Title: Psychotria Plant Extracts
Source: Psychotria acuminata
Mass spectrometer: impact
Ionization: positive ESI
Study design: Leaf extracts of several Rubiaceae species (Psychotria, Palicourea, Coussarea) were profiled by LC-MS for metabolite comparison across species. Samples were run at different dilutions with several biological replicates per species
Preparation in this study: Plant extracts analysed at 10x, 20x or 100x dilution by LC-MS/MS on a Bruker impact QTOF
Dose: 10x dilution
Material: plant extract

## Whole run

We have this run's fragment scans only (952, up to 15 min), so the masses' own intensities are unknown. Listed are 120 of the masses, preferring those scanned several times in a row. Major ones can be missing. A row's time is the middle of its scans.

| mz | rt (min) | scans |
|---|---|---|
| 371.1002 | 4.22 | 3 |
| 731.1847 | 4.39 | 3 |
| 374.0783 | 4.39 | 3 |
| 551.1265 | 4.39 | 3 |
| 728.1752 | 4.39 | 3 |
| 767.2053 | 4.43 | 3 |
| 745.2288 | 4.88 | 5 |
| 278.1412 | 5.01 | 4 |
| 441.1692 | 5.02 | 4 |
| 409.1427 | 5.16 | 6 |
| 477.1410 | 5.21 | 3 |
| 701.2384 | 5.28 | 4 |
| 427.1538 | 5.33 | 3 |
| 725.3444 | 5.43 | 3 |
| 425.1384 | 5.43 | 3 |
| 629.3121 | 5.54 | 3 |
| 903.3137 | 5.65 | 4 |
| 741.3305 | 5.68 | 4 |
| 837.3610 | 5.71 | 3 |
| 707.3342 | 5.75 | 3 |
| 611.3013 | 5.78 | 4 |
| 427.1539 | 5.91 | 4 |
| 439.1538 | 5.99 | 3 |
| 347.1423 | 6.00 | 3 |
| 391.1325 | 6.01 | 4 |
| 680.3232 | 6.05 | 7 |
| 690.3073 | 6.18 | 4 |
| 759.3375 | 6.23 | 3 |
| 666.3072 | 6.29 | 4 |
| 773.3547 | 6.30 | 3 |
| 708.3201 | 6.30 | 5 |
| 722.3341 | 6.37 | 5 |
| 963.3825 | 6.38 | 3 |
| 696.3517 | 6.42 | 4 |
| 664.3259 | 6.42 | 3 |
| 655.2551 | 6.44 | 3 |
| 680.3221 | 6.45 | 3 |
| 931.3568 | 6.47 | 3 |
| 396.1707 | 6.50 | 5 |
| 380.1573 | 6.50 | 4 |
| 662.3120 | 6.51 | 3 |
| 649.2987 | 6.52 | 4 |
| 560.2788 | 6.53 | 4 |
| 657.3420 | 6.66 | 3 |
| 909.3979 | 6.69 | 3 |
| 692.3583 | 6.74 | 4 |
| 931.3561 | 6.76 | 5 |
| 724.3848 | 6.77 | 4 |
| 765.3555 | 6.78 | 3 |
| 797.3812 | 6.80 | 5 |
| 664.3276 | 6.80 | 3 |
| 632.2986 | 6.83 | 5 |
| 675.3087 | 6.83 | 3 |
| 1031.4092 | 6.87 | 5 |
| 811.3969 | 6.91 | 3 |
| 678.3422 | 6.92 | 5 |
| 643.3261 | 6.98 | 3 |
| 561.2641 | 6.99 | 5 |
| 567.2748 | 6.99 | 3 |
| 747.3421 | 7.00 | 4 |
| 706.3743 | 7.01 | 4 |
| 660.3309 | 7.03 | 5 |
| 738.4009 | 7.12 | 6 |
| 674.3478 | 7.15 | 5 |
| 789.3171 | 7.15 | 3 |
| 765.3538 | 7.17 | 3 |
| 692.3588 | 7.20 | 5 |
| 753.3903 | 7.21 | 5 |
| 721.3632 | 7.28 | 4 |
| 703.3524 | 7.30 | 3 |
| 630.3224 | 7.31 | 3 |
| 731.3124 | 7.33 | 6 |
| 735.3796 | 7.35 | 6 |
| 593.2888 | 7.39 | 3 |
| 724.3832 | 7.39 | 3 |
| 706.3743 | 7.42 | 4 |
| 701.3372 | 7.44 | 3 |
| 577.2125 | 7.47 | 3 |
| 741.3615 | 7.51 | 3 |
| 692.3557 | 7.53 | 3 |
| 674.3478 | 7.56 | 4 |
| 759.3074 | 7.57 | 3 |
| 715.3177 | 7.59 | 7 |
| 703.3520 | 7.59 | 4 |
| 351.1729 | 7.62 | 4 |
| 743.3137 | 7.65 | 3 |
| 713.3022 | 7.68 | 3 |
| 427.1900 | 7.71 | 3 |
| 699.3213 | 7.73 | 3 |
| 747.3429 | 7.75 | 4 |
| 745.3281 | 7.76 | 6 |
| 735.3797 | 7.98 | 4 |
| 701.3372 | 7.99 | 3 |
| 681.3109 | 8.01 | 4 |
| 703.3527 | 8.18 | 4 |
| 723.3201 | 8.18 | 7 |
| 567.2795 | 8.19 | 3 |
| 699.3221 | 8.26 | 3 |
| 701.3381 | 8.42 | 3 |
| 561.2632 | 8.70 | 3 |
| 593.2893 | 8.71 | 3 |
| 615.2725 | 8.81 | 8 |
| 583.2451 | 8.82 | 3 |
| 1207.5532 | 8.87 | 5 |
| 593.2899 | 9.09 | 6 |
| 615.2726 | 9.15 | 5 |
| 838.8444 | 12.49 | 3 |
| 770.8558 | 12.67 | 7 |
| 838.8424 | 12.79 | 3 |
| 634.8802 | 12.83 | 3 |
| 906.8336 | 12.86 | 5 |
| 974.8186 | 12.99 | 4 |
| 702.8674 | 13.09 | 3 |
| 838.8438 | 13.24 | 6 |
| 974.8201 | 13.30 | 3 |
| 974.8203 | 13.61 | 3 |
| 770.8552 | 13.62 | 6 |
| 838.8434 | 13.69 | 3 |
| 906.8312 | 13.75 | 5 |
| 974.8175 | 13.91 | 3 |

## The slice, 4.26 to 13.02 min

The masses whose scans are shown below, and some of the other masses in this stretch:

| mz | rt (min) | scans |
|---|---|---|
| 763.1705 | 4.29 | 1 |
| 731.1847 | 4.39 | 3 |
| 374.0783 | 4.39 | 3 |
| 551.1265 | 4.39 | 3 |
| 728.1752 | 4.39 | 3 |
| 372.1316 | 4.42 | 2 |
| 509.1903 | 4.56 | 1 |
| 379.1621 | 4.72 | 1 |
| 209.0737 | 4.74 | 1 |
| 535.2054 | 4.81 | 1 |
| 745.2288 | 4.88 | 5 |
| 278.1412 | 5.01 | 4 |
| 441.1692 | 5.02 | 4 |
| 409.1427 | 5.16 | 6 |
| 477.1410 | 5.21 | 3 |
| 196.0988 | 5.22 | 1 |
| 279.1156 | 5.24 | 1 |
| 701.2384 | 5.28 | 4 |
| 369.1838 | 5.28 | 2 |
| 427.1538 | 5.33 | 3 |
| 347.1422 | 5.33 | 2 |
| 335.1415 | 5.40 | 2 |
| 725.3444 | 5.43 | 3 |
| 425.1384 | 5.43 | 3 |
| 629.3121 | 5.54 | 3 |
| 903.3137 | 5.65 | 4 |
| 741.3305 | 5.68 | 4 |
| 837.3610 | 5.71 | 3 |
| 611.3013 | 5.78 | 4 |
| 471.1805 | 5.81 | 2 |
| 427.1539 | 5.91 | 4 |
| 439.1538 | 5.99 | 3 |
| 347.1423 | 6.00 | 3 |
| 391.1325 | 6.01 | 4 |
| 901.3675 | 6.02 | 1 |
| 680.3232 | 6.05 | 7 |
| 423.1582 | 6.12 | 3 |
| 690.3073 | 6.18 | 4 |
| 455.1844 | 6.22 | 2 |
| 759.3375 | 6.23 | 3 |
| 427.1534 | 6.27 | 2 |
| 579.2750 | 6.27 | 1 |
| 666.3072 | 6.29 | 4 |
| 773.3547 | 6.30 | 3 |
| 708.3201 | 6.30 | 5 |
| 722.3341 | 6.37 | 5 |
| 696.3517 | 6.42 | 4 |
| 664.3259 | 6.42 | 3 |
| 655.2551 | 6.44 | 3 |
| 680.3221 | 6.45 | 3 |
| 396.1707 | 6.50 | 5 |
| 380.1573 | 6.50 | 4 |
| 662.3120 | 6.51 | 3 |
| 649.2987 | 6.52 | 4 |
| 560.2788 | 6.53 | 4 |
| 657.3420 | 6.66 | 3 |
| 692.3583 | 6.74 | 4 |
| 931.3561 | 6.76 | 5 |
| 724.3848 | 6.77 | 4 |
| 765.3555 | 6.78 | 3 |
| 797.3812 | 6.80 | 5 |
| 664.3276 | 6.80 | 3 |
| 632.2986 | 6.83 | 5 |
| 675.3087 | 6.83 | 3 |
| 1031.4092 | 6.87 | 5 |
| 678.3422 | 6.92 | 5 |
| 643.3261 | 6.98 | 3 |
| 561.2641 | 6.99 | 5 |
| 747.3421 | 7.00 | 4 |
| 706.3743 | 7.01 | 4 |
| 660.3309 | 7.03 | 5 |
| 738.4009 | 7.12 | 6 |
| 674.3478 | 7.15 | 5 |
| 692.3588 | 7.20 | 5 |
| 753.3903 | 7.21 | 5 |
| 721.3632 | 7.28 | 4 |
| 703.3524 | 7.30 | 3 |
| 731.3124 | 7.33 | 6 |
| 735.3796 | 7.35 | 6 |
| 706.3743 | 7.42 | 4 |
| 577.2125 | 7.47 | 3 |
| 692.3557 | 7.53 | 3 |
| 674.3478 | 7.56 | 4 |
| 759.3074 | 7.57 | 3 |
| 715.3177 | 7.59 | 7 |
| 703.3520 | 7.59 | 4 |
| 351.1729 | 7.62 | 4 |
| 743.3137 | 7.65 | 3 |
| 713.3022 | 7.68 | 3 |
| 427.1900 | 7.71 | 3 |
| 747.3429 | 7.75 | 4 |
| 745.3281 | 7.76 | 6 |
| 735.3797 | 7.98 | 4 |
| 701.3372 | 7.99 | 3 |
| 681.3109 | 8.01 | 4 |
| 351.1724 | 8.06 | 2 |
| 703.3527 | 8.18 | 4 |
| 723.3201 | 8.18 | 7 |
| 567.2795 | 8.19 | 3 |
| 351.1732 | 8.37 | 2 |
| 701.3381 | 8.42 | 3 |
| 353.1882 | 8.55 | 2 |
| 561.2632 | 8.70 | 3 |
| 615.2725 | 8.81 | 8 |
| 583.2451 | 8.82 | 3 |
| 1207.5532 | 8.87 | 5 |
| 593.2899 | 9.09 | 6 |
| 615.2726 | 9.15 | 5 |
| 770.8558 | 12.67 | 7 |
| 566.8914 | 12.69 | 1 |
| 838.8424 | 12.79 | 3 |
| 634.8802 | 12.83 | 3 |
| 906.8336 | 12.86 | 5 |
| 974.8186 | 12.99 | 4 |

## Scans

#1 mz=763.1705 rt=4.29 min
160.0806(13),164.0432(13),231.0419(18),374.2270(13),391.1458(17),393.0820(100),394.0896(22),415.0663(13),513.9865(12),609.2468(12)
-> Ion formula probably C32H36NaO20+. This ion alone may not settle the call.
Peaks:
m/z 231.0419 C14H8NaO2+
m/z 393.0820 C18H17O10+
m/z 394.0896 C18H18O10+•
m/z 415.0663 C20H15O10+
m/z 513.9865 C18H10O18+•

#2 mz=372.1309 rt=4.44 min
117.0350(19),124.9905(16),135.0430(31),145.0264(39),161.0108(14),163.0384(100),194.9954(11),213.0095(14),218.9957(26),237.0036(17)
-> The ion is C16H22NO9+.

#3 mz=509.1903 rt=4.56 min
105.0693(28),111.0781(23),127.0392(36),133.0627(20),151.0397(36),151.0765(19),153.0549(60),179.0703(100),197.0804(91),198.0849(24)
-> Likely formula C21H32O14 ([M+H]+, ion C21H33O14+).
Peaks:
m/z 105.0693 C8H9+
m/z 127.0392 C6H7O3+
m/z 151.0397 C8H7O3+
m/z 153.0549 C8H9O3+
m/z 179.0703 C10H11O3+
m/z 197.0804 C10H13O4+

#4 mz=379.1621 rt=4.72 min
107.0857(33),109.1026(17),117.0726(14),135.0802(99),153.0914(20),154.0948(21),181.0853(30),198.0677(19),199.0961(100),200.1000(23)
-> Likely formula C16H26O10 ([M+H]+, ion C16H27O10+).
Peaks:
m/z 107.0857 C8H11+
m/z 135.0802 C9H11O+
m/z 153.0914 C9H13O2+
m/z 181.0853 C10H13O3+ (C6H14O7 lost)
m/z 198.0677 C13H10O2+•
m/z 199.0961 C10H15O4+ (C6H12O6 lost)

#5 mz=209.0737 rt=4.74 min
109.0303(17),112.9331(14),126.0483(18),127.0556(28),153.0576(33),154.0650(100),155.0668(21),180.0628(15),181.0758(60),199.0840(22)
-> Ion formula probably C13H9N2O+. This spectrum alone may not be enough to confirm it.

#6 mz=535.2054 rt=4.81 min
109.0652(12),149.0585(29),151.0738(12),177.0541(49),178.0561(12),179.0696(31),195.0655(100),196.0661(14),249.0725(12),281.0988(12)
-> Ion formula probably C23H35O14+.
Peaks:
m/z 109.0652 C7H9O+
m/z 177.0541 C10H9O3+
m/z 179.0696 C10H11O3+
m/z 195.0655 C10H11O4+

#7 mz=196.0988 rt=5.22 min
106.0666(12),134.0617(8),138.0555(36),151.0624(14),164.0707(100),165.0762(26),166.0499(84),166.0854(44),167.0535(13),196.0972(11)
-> Likely formula C10H13NO3 ([M+H]+, ion C10H14NO3+).
Possible structures for C10H13NO3 [M+H]+ (probability):
methyl 5-(1-methoxyethyl)pyridine-3-carboxylate, COC(=O)c1cncc(C(C)OC)c1 (0.48)
other (0.52)
Peaks:
m/z 138.0555 C7H8NO2+ (C3H6O lost)
m/z 151.0624 C8H9NO2+•
m/z 164.0707 C9H10NO2+ (CH4O lost)
m/z 166.0499 C8H8NO3+ (C2H6 lost)
m/z 166.0854 C9H12NO2+ (CH2O lost)
m/z 196.0972 precursor

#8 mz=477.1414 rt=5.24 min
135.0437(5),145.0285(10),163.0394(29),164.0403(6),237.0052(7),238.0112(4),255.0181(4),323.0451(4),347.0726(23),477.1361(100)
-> Ion formula probably C21H26NaO11+. This ion alone may not settle the call.
Peaks:
m/z 135.0437 C8H7O2+
m/z 145.0285 C9H5O2+
m/z 163.0394 C9H7O3+
m/z 238.0112 C10H6O7+•
m/z 347.0726 C15H16NaO8+ (C6H10O3 lost)
m/z 477.1361 precursor

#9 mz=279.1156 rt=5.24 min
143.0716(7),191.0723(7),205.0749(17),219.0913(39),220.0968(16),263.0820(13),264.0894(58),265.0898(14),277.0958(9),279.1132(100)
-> Likely metal adduct ion.

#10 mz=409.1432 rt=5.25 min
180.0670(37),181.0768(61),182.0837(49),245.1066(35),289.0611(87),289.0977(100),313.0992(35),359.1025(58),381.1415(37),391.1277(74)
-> Likely metal adduct ion.

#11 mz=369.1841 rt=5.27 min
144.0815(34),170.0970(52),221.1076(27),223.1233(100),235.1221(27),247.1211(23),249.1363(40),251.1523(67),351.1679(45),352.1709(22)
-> Ion formula probably C21H25N2O4+.
Peaks:
m/z 170.0970 C12H12N+ (C9H13NO4 lost)
m/z 221.1076 C15H13N2+ (C6H12O4 lost)
m/z 223.1233 C15H15N2+ (C6H10O4 lost)
m/z 235.1221 C16H15N2+ (C5H10O4 lost)
m/z 247.1211 C14H17NO3+•
m/z 249.1363 C14H19NO3+•
m/z 251.1523 C14H21NO3+•

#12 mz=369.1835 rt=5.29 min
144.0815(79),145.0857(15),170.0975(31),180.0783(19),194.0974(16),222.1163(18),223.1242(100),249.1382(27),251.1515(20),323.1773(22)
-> Ion formula probably C21H25N2O4+.

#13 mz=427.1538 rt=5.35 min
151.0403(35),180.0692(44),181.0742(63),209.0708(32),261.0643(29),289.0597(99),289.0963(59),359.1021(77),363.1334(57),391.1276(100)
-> Likely metal adduct ion.

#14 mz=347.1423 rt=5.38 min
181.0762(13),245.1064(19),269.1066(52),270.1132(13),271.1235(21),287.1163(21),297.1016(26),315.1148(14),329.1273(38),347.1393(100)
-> Ion formula probably C21H19N2O3+.
Peaks:
m/z 181.0762 C12H9N2+ (C9H10O3 lost)
m/z 245.1064 C17H13N2+ (C4H6O3 lost)
m/z 269.1066 C19H13N2+ (C2H6O3 lost)
m/z 270.1132 C16H16NO3+ (C5H3N lost)
m/z 271.1235 C19H15N2+ (C2H4O3 lost)
m/z 297.1016 C20H13N2O+
m/z 329.1273 C21H17N2O2+ (H2O lost)
m/z 347.1393 precursor

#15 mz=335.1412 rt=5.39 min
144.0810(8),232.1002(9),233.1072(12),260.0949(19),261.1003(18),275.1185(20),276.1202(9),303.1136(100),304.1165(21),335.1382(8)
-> Ion formula probably C20H19N2O3+.
Peaks:
m/z 233.1072 C16H13N2+ (C4H6O3 lost)
m/z 260.0949 C17H12N2O+•
m/z 275.1185 C18H15N2O+ (C2H4O2 lost)
m/z 303.1136 C19H15N2O2+ (CH4O lost)
m/z 335.1382 precursor

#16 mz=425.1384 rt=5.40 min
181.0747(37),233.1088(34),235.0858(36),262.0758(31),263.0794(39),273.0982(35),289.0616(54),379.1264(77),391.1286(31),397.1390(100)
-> Probably not a sample metabolite as such: calcium adduct ion, CaC18H29N2O5S+.

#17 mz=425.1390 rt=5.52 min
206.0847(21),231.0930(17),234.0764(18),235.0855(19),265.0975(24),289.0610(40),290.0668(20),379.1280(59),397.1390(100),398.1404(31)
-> Probably not a sample metabolite as such: calcium adduct ion, CaC18H29N2O5S+.

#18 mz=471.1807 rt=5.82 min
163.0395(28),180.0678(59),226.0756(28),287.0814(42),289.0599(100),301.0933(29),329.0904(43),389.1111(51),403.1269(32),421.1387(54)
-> Likely metal adduct ion.

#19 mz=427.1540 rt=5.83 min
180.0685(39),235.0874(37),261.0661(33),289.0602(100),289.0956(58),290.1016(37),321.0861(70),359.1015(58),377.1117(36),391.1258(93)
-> Likely metal adduct ion.

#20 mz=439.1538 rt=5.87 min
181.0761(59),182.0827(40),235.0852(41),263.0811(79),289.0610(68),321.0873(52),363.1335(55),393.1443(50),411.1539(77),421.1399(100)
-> Probably not a sample metabolite as such: calcium adduct ion, CaC17H27N4O7+.

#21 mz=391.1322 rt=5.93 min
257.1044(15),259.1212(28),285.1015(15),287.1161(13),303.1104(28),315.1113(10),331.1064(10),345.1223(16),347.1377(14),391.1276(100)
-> Likely formula C22H18N2O5 ([M+H]+, ion C22H19N2O5+).

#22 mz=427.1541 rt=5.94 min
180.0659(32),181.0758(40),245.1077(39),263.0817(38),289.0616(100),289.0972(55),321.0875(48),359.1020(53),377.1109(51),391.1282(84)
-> Likely metal adduct ion.

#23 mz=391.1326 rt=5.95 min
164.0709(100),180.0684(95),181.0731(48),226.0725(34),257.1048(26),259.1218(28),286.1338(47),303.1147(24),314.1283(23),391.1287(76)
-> Likely formula C22H18N2O5 ([M+H]+, ion C22H19N2O5+). A better scan would help confirm this.
Peaks:
m/z 164.0709 C9H10NO2+
m/z 180.0684 C12H8N2+•
m/z 181.0731 C9H11NO3+•
m/z 257.1048 C15H15NO3+•
m/z 391.1287 precursor

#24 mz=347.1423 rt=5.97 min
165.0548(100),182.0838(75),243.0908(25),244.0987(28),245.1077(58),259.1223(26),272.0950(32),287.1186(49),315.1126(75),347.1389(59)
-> Ion formula probably C21H19N2O3+. May be an in-source fragment.
Peaks:
m/z 165.0548 C9H9O3+ (C12H10N2 lost)
m/z 182.0838 C12H10N2+•
m/z 243.0908 C17H11N2+ (C4H8O3 lost)
m/z 244.0987 C17H12N2+•
m/z 245.1077 C17H13N2+ (C4H6O3 lost)
m/z 259.1223 C18H15N2+ (C3H4O3 lost)
m/z 272.0950 C18H12N2O+•
m/z 287.1186 C19H15N2O+ (C2H4O2 lost)
m/z 315.1126 C20H15N2O2+ (CH4O lost)
m/z 347.1389 precursor

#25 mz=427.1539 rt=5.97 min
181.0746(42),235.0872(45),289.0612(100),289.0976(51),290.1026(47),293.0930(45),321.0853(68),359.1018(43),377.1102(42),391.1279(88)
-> Likely metal adduct ion.

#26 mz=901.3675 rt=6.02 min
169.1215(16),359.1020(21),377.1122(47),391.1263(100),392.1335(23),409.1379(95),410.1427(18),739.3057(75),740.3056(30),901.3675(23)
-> Ion formula probably C44H57N2O18+.
Peaks:
m/z 169.1215 C10H17O2+
m/z 359.1020 C21H15N2O4+
m/z 377.1122 C21H17N2O5+
m/z 391.1263 C19H21NO8+•
m/z 392.1335 C19H22NO8+
m/z 409.1379 C22H21N2O6+
m/z 739.3057 C38H47N2O13+ (C6H10O5 lost)
m/z 740.3056 C42H46NO11+
m/z 901.3675 precursor

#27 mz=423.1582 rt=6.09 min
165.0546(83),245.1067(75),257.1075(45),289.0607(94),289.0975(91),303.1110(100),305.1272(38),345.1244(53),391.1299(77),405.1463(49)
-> Ion formula probably C23H23N2O6+.
Peaks:
m/z 165.0546 C9H9O3+
m/z 245.1067 C17H13N2+ (C6H10O6 lost)
m/z 257.1075 C18H13N2+ (C5H10O6 lost)
m/z 289.0607 C17H9N2O3+ (C6H14O3 lost)
m/z 289.0975 C18H13N2O2+ (C5H10O4 lost)
m/z 303.1110 C16H17NO5+•
m/z 345.1244 C21H17N2O3+ (C2H6O3 lost)
m/z 391.1299 C22H19N2O5+ (CH4O lost)

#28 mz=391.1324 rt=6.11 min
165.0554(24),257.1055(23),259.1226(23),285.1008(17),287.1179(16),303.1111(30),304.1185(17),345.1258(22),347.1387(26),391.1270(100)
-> Likely formula C22H18N2O5 ([M+H]+, ion C22H19N2O5+).

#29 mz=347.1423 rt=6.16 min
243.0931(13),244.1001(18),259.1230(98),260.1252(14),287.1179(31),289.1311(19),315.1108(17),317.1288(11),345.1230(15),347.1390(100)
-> Likely formula C21H18N2O3 ([M+H]+, ion C21H19N2O3+).
Peaks:
m/z 244.1001 C17H12N2+•
m/z 259.1230 C18H15N2+ (C3H4O3 lost)
m/z 287.1179 C19H15N2O+ (C2H4O2 lost)
m/z 317.1288 C20H17N2O2+ (CH2O lost)
m/z 347.1390 precursor

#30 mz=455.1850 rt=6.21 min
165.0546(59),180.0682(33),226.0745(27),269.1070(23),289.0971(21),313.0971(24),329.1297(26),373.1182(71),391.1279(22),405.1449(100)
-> Probably not a sample metabolite as such: calcium adduct ion, CaC14H36N2O10Na+.

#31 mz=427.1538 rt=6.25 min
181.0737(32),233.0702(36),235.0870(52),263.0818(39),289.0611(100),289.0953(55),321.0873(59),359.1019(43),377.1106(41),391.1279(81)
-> Likely metal adduct ion.

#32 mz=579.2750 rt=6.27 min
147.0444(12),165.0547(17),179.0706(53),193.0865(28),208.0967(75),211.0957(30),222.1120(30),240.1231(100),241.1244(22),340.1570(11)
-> Ion formula probably C32H39N2O8+.
Peaks:
m/z 147.0444 C9H7O2+
m/z 165.0547 C9H9O3+
m/z 179.0706 C10H11O3+
m/z 193.0865 C11H13O3+
m/z 208.0967 C11H14NO3+
m/z 211.0957 C11H15O4+
m/z 222.1120 C12H16NO3+
m/z 240.1231 C12H18NO4+
m/z 340.1570 C23H20N2O+•

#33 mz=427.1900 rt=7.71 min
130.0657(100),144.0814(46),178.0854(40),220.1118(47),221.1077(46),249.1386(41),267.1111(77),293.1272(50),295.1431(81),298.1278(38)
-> Probably not a sample metabolite as such: calcium adduct ion, CaC16H36N2O6Cl+.

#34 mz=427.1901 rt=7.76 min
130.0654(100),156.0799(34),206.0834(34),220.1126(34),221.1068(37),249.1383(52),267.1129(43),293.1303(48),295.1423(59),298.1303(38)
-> Probably not a sample metabolite as such: calcium adduct ion, CaC16H36N2O6Cl+.

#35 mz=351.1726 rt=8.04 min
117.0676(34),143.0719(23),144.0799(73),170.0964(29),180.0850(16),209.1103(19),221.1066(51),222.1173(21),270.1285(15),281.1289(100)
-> [M+H]+ of C21H22N2O3; a weak lead is vallesiachotamine, CC=C(C=O)C1CC2c3[nH]c4ccccc4c3CCN2C=C1C(=O)OC or something close to it. A better scan would help confirm this.
Possible structures for C21H22N2O3 [M+H]+ (probability):
vallesiachotamine, CC=C(C=O)C1CC2c3[nH]c4ccccc4c3CCN2C=C1C(=O)OC (0.31)
19-epi-Cathenamine, COC(=O)C1=COC(C)C2=CN3CCc4c([nH]c5ccccc45)C3CC12 (0.10)
other (0.59)
Peaks:
m/z 170.0964 C12H12N+ (C9H11NO3 lost)
m/z 221.1066 C15H13N2+ (C6H10O3 lost)
m/z 270.1285 C20H16N+
m/z 281.1289 C17H17N2O2+ (C4H6O lost)

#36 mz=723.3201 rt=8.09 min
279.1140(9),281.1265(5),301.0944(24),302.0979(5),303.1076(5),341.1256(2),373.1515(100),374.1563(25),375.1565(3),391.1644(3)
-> Ion formula probably C42H44N4NaO6+. This ion alone may not settle the call.
Peaks:
m/z 281.1265 C15H18N2NaO2+
m/z 301.0944 C17H14N2NaO2+

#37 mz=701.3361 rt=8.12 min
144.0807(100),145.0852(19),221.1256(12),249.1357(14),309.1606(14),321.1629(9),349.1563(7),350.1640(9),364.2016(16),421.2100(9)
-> Appears at about the same time as scan 35, and the two masses fit one molecule, C21H22N2O3, as [M+H]+ there and [2M+H]+ here. So this ion is probably C42H45N4O6+.
Peaks:
m/z 249.1357 C14H19NO3+•
m/z 309.1606 C19H21N2O2+
m/z 321.1629 C25H21+
m/z 350.1640 C24H20N3+
m/z 364.2016 C22H26N3O2+

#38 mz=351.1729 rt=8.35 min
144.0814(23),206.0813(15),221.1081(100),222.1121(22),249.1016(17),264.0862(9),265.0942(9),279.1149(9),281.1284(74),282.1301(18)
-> Ion formula probably C21H23N2O3+. A better scan would help confirm this.
Possible structures for C21H22N2O3 [M+H]+ (probability):
vallesiachotamine, CC=C(C=O)C1CC2c3[nH]c4ccccc4c3CCN2C=C1C(=O)OC (0.17)
19-epi-Cathenamine, COC(=O)C1=COC(C)C2=CN3CCc4c([nH]c5ccccc45)C3CC12 (0.03)
other (0.80)
Peaks:
m/z 206.0813 C11H12NO3+ (C10H11N lost)
m/z 221.1081 C15H13N2+ (C6H10O3 lost)
m/z 249.1016 C16H13N2O+ (C5H10O2 lost)
m/z 281.1284 C17H17N2O2+ (C4H6O lost)

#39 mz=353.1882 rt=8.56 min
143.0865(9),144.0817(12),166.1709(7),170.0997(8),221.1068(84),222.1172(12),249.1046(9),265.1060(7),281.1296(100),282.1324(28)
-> Ion formula probably C21H25N2O3+.

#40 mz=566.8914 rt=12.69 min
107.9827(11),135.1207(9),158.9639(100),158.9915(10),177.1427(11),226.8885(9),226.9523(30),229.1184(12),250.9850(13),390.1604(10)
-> Likely salt cluster ion. A better scan would help confirm this.

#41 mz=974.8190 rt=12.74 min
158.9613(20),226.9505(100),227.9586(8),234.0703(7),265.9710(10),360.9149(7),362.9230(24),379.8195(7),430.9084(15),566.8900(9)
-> Ion formula probably C63H108NO6+. Much of the strong signal is not assigned to this ion.

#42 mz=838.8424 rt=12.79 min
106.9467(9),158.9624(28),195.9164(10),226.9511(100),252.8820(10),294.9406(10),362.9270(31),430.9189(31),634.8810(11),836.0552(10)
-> Likely salt cluster ion. A better scan would help confirm this.

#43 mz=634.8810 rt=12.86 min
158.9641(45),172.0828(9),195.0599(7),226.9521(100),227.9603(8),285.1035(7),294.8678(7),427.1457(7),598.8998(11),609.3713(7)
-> Likely salt cluster ion. A better scan would help confirm this.

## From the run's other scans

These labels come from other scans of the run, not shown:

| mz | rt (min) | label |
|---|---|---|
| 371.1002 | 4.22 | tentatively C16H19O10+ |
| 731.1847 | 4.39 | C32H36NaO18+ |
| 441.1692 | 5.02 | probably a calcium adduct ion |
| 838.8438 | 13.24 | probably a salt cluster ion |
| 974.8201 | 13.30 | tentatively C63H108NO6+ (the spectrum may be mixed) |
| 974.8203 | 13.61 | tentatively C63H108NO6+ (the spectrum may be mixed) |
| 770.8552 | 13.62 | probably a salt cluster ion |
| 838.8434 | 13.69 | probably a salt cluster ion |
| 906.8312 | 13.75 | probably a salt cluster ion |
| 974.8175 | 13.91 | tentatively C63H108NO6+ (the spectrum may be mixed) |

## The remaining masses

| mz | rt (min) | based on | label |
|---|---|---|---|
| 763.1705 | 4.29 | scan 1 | tentatively C32H36NaO20+ |
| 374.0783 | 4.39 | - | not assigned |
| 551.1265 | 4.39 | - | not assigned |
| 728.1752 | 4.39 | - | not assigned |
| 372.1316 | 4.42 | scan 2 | probably C16H22NO9+ |
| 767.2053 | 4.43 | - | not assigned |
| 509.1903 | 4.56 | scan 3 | probably C21H32O14 [M+H]+ |
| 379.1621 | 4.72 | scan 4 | probably C16H26O10 [M+H]+ |
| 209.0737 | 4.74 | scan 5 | tentatively C13H9N2O+ |
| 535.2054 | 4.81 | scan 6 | tentatively C23H35O14+ |
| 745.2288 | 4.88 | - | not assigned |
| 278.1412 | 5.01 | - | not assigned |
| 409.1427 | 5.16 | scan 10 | probably a metal adduct ion |
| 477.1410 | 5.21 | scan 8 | tentatively C21H26NaO11+ |
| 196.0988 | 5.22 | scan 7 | probably C10H13NO3 [M+H]+ |
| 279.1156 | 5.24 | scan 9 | probably a metal adduct ion |
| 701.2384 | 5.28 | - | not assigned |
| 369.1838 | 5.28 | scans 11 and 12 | tentatively C21H25N2O4+ |
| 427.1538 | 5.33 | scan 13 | probably a metal adduct ion |
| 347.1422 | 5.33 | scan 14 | tentatively C21H19N2O3+ |
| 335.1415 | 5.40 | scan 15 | tentatively C20H19N2O3+ |
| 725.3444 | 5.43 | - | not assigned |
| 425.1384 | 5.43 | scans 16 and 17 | probably a calcium adduct ion |
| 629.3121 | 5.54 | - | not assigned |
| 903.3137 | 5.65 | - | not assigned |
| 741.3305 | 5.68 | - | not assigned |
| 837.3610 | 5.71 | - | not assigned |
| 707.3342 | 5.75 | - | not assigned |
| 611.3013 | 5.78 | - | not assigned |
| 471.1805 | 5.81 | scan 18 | probably a metal adduct ion |
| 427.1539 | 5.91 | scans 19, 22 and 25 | probably a metal adduct ion |
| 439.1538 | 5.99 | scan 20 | probably a calcium adduct ion |
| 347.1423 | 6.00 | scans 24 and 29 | probably C21H18N2O3 [M+H]+ |
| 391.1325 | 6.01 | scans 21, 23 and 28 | probably C22H18N2O5 [M+H]+ |
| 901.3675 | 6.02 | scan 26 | tentatively C44H57N2O18+ |
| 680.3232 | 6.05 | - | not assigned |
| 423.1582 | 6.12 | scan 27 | tentatively C23H23N2O6+ |
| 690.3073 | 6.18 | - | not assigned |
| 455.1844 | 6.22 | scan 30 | probably a calcium adduct ion |
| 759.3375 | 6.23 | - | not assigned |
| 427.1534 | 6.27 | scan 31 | probably a metal adduct ion |
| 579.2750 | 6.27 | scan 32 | tentatively C32H39N2O8+ |
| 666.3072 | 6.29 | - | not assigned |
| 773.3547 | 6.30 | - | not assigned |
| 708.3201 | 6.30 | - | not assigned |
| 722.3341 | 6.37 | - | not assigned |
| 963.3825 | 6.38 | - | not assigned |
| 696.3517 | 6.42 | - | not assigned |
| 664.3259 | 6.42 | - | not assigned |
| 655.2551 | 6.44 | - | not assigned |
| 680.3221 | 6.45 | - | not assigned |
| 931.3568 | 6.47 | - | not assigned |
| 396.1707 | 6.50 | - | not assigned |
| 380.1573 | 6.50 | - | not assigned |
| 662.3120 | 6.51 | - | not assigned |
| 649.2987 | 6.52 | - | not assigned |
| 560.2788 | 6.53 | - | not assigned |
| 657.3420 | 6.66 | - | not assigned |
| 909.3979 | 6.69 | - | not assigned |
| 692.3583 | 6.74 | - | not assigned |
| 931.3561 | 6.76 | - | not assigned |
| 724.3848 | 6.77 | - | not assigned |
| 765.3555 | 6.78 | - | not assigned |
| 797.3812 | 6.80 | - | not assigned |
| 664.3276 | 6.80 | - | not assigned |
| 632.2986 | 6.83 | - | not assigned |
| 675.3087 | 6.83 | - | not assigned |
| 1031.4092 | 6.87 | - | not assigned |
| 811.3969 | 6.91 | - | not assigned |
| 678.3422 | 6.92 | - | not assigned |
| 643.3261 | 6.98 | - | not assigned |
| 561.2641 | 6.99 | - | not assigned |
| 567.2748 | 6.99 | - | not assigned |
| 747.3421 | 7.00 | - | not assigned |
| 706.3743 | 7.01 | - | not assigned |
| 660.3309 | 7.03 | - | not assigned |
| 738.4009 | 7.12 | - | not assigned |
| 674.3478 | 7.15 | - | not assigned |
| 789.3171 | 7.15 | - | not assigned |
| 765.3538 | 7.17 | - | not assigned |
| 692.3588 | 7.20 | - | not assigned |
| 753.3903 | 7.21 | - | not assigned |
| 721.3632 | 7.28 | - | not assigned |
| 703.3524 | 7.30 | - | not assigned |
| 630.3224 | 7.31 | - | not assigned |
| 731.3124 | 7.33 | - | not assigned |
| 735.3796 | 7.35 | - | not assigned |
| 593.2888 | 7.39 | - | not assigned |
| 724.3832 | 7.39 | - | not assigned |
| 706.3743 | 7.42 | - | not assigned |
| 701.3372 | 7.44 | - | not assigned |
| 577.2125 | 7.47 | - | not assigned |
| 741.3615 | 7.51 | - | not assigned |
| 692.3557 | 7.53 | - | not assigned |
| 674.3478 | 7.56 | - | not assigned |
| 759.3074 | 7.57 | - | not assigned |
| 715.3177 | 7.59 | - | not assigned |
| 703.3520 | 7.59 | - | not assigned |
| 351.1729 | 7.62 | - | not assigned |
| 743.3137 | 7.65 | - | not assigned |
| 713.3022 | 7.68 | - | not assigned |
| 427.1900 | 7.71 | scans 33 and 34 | probably a calcium adduct ion |
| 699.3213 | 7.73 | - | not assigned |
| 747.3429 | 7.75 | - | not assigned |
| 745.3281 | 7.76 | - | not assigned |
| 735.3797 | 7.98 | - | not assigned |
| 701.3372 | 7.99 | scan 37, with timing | probably [2M+H]+ of the molecule that gives 351.1724 (tentatively vallesiachotamine or an isomer) |
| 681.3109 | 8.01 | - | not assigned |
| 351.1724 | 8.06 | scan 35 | tentatively vallesiachotamine or an isomer, C21H22N2O3 [M+H]+ |
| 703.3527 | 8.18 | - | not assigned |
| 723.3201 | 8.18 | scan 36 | tentatively C42H44N4NaO6+ |
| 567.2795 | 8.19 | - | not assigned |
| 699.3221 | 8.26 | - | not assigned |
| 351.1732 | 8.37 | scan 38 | tentatively C21H23N2O3+ |
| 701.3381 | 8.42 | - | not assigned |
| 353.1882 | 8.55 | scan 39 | tentatively C21H25N2O3+ |
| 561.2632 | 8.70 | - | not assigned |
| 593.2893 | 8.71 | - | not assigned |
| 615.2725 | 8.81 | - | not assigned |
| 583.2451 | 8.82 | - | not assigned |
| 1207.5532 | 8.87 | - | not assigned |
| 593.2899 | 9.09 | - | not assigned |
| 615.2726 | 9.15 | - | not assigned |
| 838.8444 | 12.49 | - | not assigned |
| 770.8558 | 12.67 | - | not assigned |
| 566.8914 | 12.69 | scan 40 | probably a salt cluster ion |
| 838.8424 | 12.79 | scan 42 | probably a salt cluster ion |
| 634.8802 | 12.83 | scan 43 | probably a salt cluster ion |
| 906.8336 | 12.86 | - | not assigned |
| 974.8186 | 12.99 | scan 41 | tentatively C63H108NO6+ (the spectrum may be mixed) |
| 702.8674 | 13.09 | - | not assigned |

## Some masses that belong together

- At 8.06 min, 2 masses probably come from one molecule, tentatively vallesiachotamine or an isomer (C21H22N2O3): 351.1724 [M+H]+ and 701.3372 [2M+H]+.